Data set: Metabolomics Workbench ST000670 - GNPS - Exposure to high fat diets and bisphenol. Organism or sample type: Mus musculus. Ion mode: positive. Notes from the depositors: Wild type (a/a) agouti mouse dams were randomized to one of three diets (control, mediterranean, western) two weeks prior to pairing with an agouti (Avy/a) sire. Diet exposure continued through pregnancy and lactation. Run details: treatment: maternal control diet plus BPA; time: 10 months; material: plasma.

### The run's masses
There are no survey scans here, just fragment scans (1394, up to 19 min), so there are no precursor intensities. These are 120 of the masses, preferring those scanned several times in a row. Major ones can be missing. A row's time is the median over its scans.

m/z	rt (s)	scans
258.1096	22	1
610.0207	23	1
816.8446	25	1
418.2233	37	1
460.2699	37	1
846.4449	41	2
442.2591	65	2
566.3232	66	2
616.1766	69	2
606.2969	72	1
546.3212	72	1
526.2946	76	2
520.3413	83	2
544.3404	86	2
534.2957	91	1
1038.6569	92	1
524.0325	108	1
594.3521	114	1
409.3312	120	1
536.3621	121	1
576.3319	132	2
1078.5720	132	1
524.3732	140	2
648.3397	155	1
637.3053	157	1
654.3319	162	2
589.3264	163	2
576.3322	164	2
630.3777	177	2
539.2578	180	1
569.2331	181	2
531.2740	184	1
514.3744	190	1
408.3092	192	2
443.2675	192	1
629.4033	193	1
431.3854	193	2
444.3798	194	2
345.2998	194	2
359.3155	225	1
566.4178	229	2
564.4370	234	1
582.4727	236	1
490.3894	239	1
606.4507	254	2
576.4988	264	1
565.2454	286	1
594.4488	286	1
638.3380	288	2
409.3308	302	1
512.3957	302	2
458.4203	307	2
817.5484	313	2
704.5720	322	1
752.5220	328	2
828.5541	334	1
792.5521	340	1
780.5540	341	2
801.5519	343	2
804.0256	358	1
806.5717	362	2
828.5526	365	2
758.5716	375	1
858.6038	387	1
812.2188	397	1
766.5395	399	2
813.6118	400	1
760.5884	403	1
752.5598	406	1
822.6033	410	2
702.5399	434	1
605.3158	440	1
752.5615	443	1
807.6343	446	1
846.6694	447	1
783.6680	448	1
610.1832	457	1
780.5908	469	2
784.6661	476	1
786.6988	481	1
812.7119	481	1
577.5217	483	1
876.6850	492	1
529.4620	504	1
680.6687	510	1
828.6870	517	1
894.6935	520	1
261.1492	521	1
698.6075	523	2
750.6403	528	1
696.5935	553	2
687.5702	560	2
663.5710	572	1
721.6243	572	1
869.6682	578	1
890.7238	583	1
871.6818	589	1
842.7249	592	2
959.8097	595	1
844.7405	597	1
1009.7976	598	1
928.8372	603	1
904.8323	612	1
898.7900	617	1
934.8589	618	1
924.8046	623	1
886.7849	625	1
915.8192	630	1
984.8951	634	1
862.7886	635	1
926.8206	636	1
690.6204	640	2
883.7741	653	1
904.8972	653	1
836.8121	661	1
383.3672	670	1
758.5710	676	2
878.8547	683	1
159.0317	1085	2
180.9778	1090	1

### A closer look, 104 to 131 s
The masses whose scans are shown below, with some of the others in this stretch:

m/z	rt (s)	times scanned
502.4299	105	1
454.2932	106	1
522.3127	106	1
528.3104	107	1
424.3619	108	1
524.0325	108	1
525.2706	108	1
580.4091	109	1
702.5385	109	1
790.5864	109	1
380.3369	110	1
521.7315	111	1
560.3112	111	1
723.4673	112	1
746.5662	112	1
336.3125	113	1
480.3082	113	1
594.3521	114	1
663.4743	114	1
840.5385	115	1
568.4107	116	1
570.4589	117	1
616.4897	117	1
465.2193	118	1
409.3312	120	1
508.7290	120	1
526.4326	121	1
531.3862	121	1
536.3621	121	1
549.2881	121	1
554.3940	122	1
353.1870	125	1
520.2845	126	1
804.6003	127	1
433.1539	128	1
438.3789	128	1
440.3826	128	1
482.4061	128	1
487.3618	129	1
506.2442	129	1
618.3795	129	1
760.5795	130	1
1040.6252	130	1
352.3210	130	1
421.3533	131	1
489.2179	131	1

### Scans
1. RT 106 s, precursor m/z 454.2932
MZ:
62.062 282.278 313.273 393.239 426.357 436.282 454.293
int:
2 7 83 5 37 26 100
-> [M+H]+ of LPE 16:0, C21H44NO7P (rule-based lipid annotation).
Annotated peaks: 454.293 = C21H45NO7P+ precursor; 436.282 = C21H43NO6P+; 393.239 = C19H38O6P+; 313.273 = C19H37O3+; 282.278 = C18H36NO+

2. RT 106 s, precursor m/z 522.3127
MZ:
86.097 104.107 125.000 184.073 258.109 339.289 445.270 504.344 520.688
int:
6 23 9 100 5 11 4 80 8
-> Fragments with one fitting formula: 104.107 C5H14NO+, 86.097 C5H12N+. Possible markers: 104.107 (choline).

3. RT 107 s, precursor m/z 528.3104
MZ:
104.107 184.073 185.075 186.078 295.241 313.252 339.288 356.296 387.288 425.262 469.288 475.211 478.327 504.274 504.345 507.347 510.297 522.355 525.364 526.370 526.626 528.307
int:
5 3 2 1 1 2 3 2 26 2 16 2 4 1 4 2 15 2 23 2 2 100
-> Best ion formula, uncertain: C27H47NO7P+.

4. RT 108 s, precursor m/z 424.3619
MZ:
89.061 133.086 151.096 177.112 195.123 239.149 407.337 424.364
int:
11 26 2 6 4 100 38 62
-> [M+NH4]+ of C22H46O6; probably Laureth-5, CCCCCCCCCCCCOCCOCCOCCOCCOCCO or a near isomer. Confidence 0.78. Likely class: Organooxygen compounds.
Annotated peaks: 424.364 = C22H50NO6+ precursor; 407.337 = C22H47O6+; 239.149 = C10H23O6+

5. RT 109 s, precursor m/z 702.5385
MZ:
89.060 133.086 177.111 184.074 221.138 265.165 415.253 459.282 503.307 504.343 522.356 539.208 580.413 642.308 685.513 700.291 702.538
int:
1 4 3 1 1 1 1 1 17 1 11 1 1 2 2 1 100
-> Best ion formula, uncertain: C35H76NO12+. Confidence 0.61.
Structure candidates for C35H72O12 [M+NH4]+, most likely first: CCCCCCCCCCCCCOCCOCCOCCOCCOCCOCCOCCOCCOCCOCCOCCO 0.17; CCCCCCCCCCCC(C)OCCOCCOCCOCCOCCOCCOCCOCCOCCOCCOCCO (in silico) 0.06; none of these 0.77
Annotated peaks: 702.538 = C35H76NO12+ precursor; 685.513 = C35H73O12+; 503.307 = C22H47O12+; 459.282 = C20H43O11+; 221.138 = C10H21O5+; 177.111 = C8H17O4+; 133.086 = C6H13O3+; 89.060 = C4H9O2+

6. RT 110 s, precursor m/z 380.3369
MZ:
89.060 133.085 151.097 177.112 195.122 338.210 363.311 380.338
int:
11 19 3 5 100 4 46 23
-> [M+NH4]+ of C20H42O5; probably 3,6,9,12-Tetraoxatetracosan-1-ol, CCCCCCCCCCCCOCCOCCOCCOCCO or a near isomer. Confidence 0.79. Likely class: Organooxygen compounds.
Annotated peaks: 380.338 = C20H46NO5+ precursor; 363.311 = C20H43O5+; 195.122 = C8H19O5+

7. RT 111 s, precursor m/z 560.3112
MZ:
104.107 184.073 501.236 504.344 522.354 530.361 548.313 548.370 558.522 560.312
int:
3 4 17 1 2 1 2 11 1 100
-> Probably LPC 18:1, C26H52NO7P, as [M+K]+. A better scan would help confirm this. Confidence 0.75.
Annotated peaks: 560.312 = C26H52KNO7P+ precursor; 501.236 = C23H43KO7P+; 104.107 = C5H14NO+

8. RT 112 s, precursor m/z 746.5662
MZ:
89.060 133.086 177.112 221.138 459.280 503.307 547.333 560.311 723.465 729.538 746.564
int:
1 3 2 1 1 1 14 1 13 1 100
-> Likely formula C37H76O13 ([M+NH4]+, ion C37H80NO13+). Confidence 0.74. Likely class: Organooxygen compounds.
Structure candidates for C37H76O13 [M+NH4]+, most likely first: CCCCCCCCCCCCCOCCOCCOCCOCCOCCOCCOCCOCCOCCOCCOCCOCCO 0.12; CCCCCCCCCCCC(C)OCCOCCOCCOCCOCCOCCOCCOCCOCCOCCOCCOCCO (in silico) 0.05; none of these 0.83
Annotated peaks: 746.564 = C37H80NO13+ precursor; 729.538 = C37H77O13+; 547.333 = C24H51O13+; 503.307 = C22H47O12+; 459.280 = C20H43O11+; 221.138 = C10H21O5+; 177.112 = C8H17O4+; 133.086 = C6H13O3+; 89.060 = C4H9O2+

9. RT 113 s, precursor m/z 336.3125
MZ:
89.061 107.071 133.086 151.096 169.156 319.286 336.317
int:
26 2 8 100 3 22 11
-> [M+NH4]+ of C18H38O4; probably Triethylene Glycol Monododecyl Ether, CCCCCCCCCCCCOCCOCCOCCO or a near isomer. Confidence 0.80.
Annotated peaks: 319.286 = C18H39O4+; 151.096 = C6H15O4+

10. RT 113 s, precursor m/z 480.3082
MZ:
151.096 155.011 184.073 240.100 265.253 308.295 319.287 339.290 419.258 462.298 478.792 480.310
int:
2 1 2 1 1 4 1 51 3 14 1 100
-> [M+H]+ of LPE 18:1, C23H46NO7P (rule-based lipid annotation).
Annotated peaks: 480.310 = C23H47NO7P+ precursor; 462.298 = C23H45NO6P+; 419.258 = C21H40O6P+; 339.290 = C21H39O3+; 308.295 = C20H38NO+

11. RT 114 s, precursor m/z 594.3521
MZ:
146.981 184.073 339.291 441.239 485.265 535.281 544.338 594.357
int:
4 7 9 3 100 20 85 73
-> A weak lead: LPC 22:4, C30H54NO7P, [M+Na]+. This ion alone may not settle the call. Confidence 0.62.
Annotated peaks: 594.357 = C30H54NNaO7P+ precursor; 535.281 = C27H45NaO7P+; 339.291 = C21H39O3+; 146.981 = C2H5NaO4P+

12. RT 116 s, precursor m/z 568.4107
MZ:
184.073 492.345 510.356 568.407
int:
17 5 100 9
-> Formula candidates: C34H54N3O4+, score 0.11.

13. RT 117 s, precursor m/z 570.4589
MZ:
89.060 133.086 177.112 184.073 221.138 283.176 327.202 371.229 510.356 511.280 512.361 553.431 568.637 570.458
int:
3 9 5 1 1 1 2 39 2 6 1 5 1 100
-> Likely formula C29H60O9 ([M+NH4]+, ion C29H64NO9+). Confidence 0.96.
Structure candidates for C29H60O9 [M+NH4]+, most likely first: CCCCCCCCCCCC(C)OCCOCCOCCOCCOCCOCCOCCOCCO 0.23; CCCCCCCCCCCCCOCCOCCOCCOCCOCCOCCOCCOCCO 0.06; CCCCCCC(CCCCCC)OCCOCCOCCOCCOCCOCCOCCOCCO (in silico) 0.03; none of these 0.68
Annotated peaks: 570.458 = C29H64NO9+ precursor; 553.431 = C29H61O9+; 371.229 = C16H35O9+; 327.202 = C14H31O8+; 177.112 = C8H17O4+; 133.086 = C6H13O3+; 89.060 = C4H9O2+

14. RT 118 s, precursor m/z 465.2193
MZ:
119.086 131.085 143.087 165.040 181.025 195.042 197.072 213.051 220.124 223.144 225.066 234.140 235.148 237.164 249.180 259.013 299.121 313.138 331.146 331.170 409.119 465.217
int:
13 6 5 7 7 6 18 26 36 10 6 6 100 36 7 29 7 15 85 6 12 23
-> Fragments with one fitting formula: 143.087 C11H11+, 119.086 C9H11+.

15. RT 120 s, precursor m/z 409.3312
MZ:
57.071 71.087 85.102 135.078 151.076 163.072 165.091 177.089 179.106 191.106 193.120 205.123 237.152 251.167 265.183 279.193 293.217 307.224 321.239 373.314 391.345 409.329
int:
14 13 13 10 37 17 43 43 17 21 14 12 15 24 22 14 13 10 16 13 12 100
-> Fragments with one fitting formula: 85.102 C6H13+, 71.087 C5H11+, 57.071 C4H9+.

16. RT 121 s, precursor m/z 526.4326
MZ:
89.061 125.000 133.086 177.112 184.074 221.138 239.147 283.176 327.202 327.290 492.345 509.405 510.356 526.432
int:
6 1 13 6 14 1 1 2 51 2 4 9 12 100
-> Likely formula C27H56O8 ([M+NH4]+, ion C27H60NO8+). Confidence 0.89. Likely class: Organooxygen compounds.
Annotated peaks: 526.432 = C27H60NO8+ precursor; 509.405 = C27H57O8+; 327.202 = C14H31O8+

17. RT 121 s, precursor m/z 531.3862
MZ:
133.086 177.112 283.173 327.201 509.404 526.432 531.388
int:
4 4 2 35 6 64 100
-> Appears at about the same time as scan 16, and together they fit one molecule, C27H56O8, as [M+NH4]+ there and [M+Na]+ here. The ion is then C27H56NaO8+.

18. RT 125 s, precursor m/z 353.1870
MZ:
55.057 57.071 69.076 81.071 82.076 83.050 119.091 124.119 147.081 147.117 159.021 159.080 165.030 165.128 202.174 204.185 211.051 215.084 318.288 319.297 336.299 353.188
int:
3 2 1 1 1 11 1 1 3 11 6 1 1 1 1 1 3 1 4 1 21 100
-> Fragments with one fitting formula: 147.117 C11H15+, 83.050 C5H7O+, 57.071 C4H9+.

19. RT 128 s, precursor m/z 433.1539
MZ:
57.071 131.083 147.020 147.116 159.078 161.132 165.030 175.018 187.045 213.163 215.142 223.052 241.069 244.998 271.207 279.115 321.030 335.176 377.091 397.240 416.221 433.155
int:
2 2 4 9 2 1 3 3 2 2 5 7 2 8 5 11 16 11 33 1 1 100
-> Best ion formula, uncertain: C26H26O4P+. May be an in-source fragment.

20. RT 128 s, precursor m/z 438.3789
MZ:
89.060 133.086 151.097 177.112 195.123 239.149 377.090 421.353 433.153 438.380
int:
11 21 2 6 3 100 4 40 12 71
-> Likely formula C23H48O6 ([M+NH4]+, ion C23H52NO6+). Confidence 0.98. Likely class: Organooxygen compounds.
Structure candidates for C23H48O6 [M+NH4]+, most likely first: 2-[2-[2-[2-(2-tridecoxyethoxy)ethoxy]ethoxy]ethoxy]ethanol, CCCCCCCCCCCCCOCCOCCOCCOCCOCCO 0.16; CCCCCCCCCCCC(C)OCCOCCOCCOCCOCCO (in silico) 0.06; none of these 0.78
Annotated peaks: 438.380 = C23H52NO6+ precursor; 421.353 = C23H49O6+; 239.149 = C10H23O6+

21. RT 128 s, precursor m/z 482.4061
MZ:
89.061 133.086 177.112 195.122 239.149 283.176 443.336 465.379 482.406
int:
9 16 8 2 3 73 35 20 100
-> Likely formula C25H52O7 ([M+NH4]+, ion C25H56NO7+). Confidence 0.92. Likely class: Organooxygen compounds.
Structure candidates for C25H52O7 [M+NH4]+, most likely first: CCCCCCCCCCCCCOCCOCCOCCOCCOCCOCCO 0.22; CCCCCCCCCCCC(C)OCCOCCOCCOCCOCCOCCO (in silico) 0.10; none of these 0.68
Annotated peaks: 482.406 = C25H56NO7+ precursor; 465.379 = C25H53O7+; 283.176 = C12H27O7+

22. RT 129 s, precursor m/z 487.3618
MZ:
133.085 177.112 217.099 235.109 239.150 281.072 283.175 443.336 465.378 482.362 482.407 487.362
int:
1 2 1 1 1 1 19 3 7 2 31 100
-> Elutes with scan 21, and together they fit one molecule, C25H52O7, as [M+NH4]+ there and [M+Na]+ here. The ion is then C25H52NaO7+.

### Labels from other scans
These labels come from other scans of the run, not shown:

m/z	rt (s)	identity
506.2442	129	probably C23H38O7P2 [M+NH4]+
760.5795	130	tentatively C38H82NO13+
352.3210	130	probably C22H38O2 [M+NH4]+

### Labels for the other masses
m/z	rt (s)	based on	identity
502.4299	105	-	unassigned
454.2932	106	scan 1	LPE 16:0, C21H44NO7P [M+H]+
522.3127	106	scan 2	unassigned
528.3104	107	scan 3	tentatively C27H47NO7P+
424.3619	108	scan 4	likely Laureth-5 or an isomer, C22H46O6 [M+NH4]+, usually a lab contaminant
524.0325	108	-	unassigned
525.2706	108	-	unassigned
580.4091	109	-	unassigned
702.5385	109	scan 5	tentatively C35H76NO12+
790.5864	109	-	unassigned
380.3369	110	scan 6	likely 3,6,9,12-Tetraoxatetracosan-1-ol or an isomer, C20H42O5 [M+NH4]+, usually a lab contaminant
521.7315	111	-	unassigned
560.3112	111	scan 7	likely LPC 18:1, C26H52NO7P [M+K]+
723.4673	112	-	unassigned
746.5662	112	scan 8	probably C37H76O13 [M+NH4]+
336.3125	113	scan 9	likely Triethylene Glycol Monododecyl Ether or an isomer, C18H38O4 [M+NH4]+, usually a lab contaminant
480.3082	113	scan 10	LPE 18:1, C23H46NO7P [M+H]+
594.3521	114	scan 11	tentatively LPC 22:4, C30H54NO7P [M+Na]+
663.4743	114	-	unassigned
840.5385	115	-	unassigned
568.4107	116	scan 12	unassigned
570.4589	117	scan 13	probably C29H60O9 [M+NH4]+, in a PEG-type series, so probably a contaminant
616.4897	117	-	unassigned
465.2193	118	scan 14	unassigned
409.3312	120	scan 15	unassigned
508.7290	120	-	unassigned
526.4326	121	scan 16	probably C27H56O8 [M+NH4]+, in a PEG-type series, so probably a contaminant
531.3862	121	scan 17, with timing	probably [M+Na]+ of the molecule that gives 526.4326 (C27H56O8), in a PEG-type series, so probably a contaminant
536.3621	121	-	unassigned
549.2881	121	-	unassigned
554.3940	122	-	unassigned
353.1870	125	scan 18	unassigned
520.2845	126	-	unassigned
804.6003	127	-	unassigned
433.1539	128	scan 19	tentatively C26H26O4P+
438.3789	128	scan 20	probably C23H48O6 [M+NH4]+, in a PEG-type series, so probably a contaminant
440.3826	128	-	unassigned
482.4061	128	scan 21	probably C25H52O7 [M+NH4]+, in a PEG-type series, so probably a contaminant
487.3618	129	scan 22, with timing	probably [M+Na]+ of the molecule that gives 482.4061 (C25H52O7), in a PEG-type series, so probably a contaminant
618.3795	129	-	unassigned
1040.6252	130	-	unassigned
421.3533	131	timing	probably [M+H]+ of the molecule that gives 438.3789 (C23H48O6), in a PEG-type series, so probably a contaminant
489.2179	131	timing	probably [M+H]+ of the molecule that gives 506.2442 (C23H38O7P2)

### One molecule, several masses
- At 121 s, 2 masses probably come from one molecule, C27H56O8, in a PEG-type series, so probably a contaminant: 526.4326 [M+NH4]+ and 531.3862 [M+Na]+.
- At 128 s, 2 masses probably come from one molecule, C23H48O6, in a PEG-type series, so probably a contaminant: 438.3789 [M+NH4]+ and 421.3533 [M+H]+.
- At 128 s, 2 masses probably come from one molecule, C25H52O7, in a PEG-type series, so probably a contaminant: 482.4061 [M+NH4]+ and 487.3618 [M+Na]+.
- At 129 s, 2 masses probably come from one molecule, C23H38O7P2: 506.2442 [M+NH4]+ and 489.2179 [M+H]+.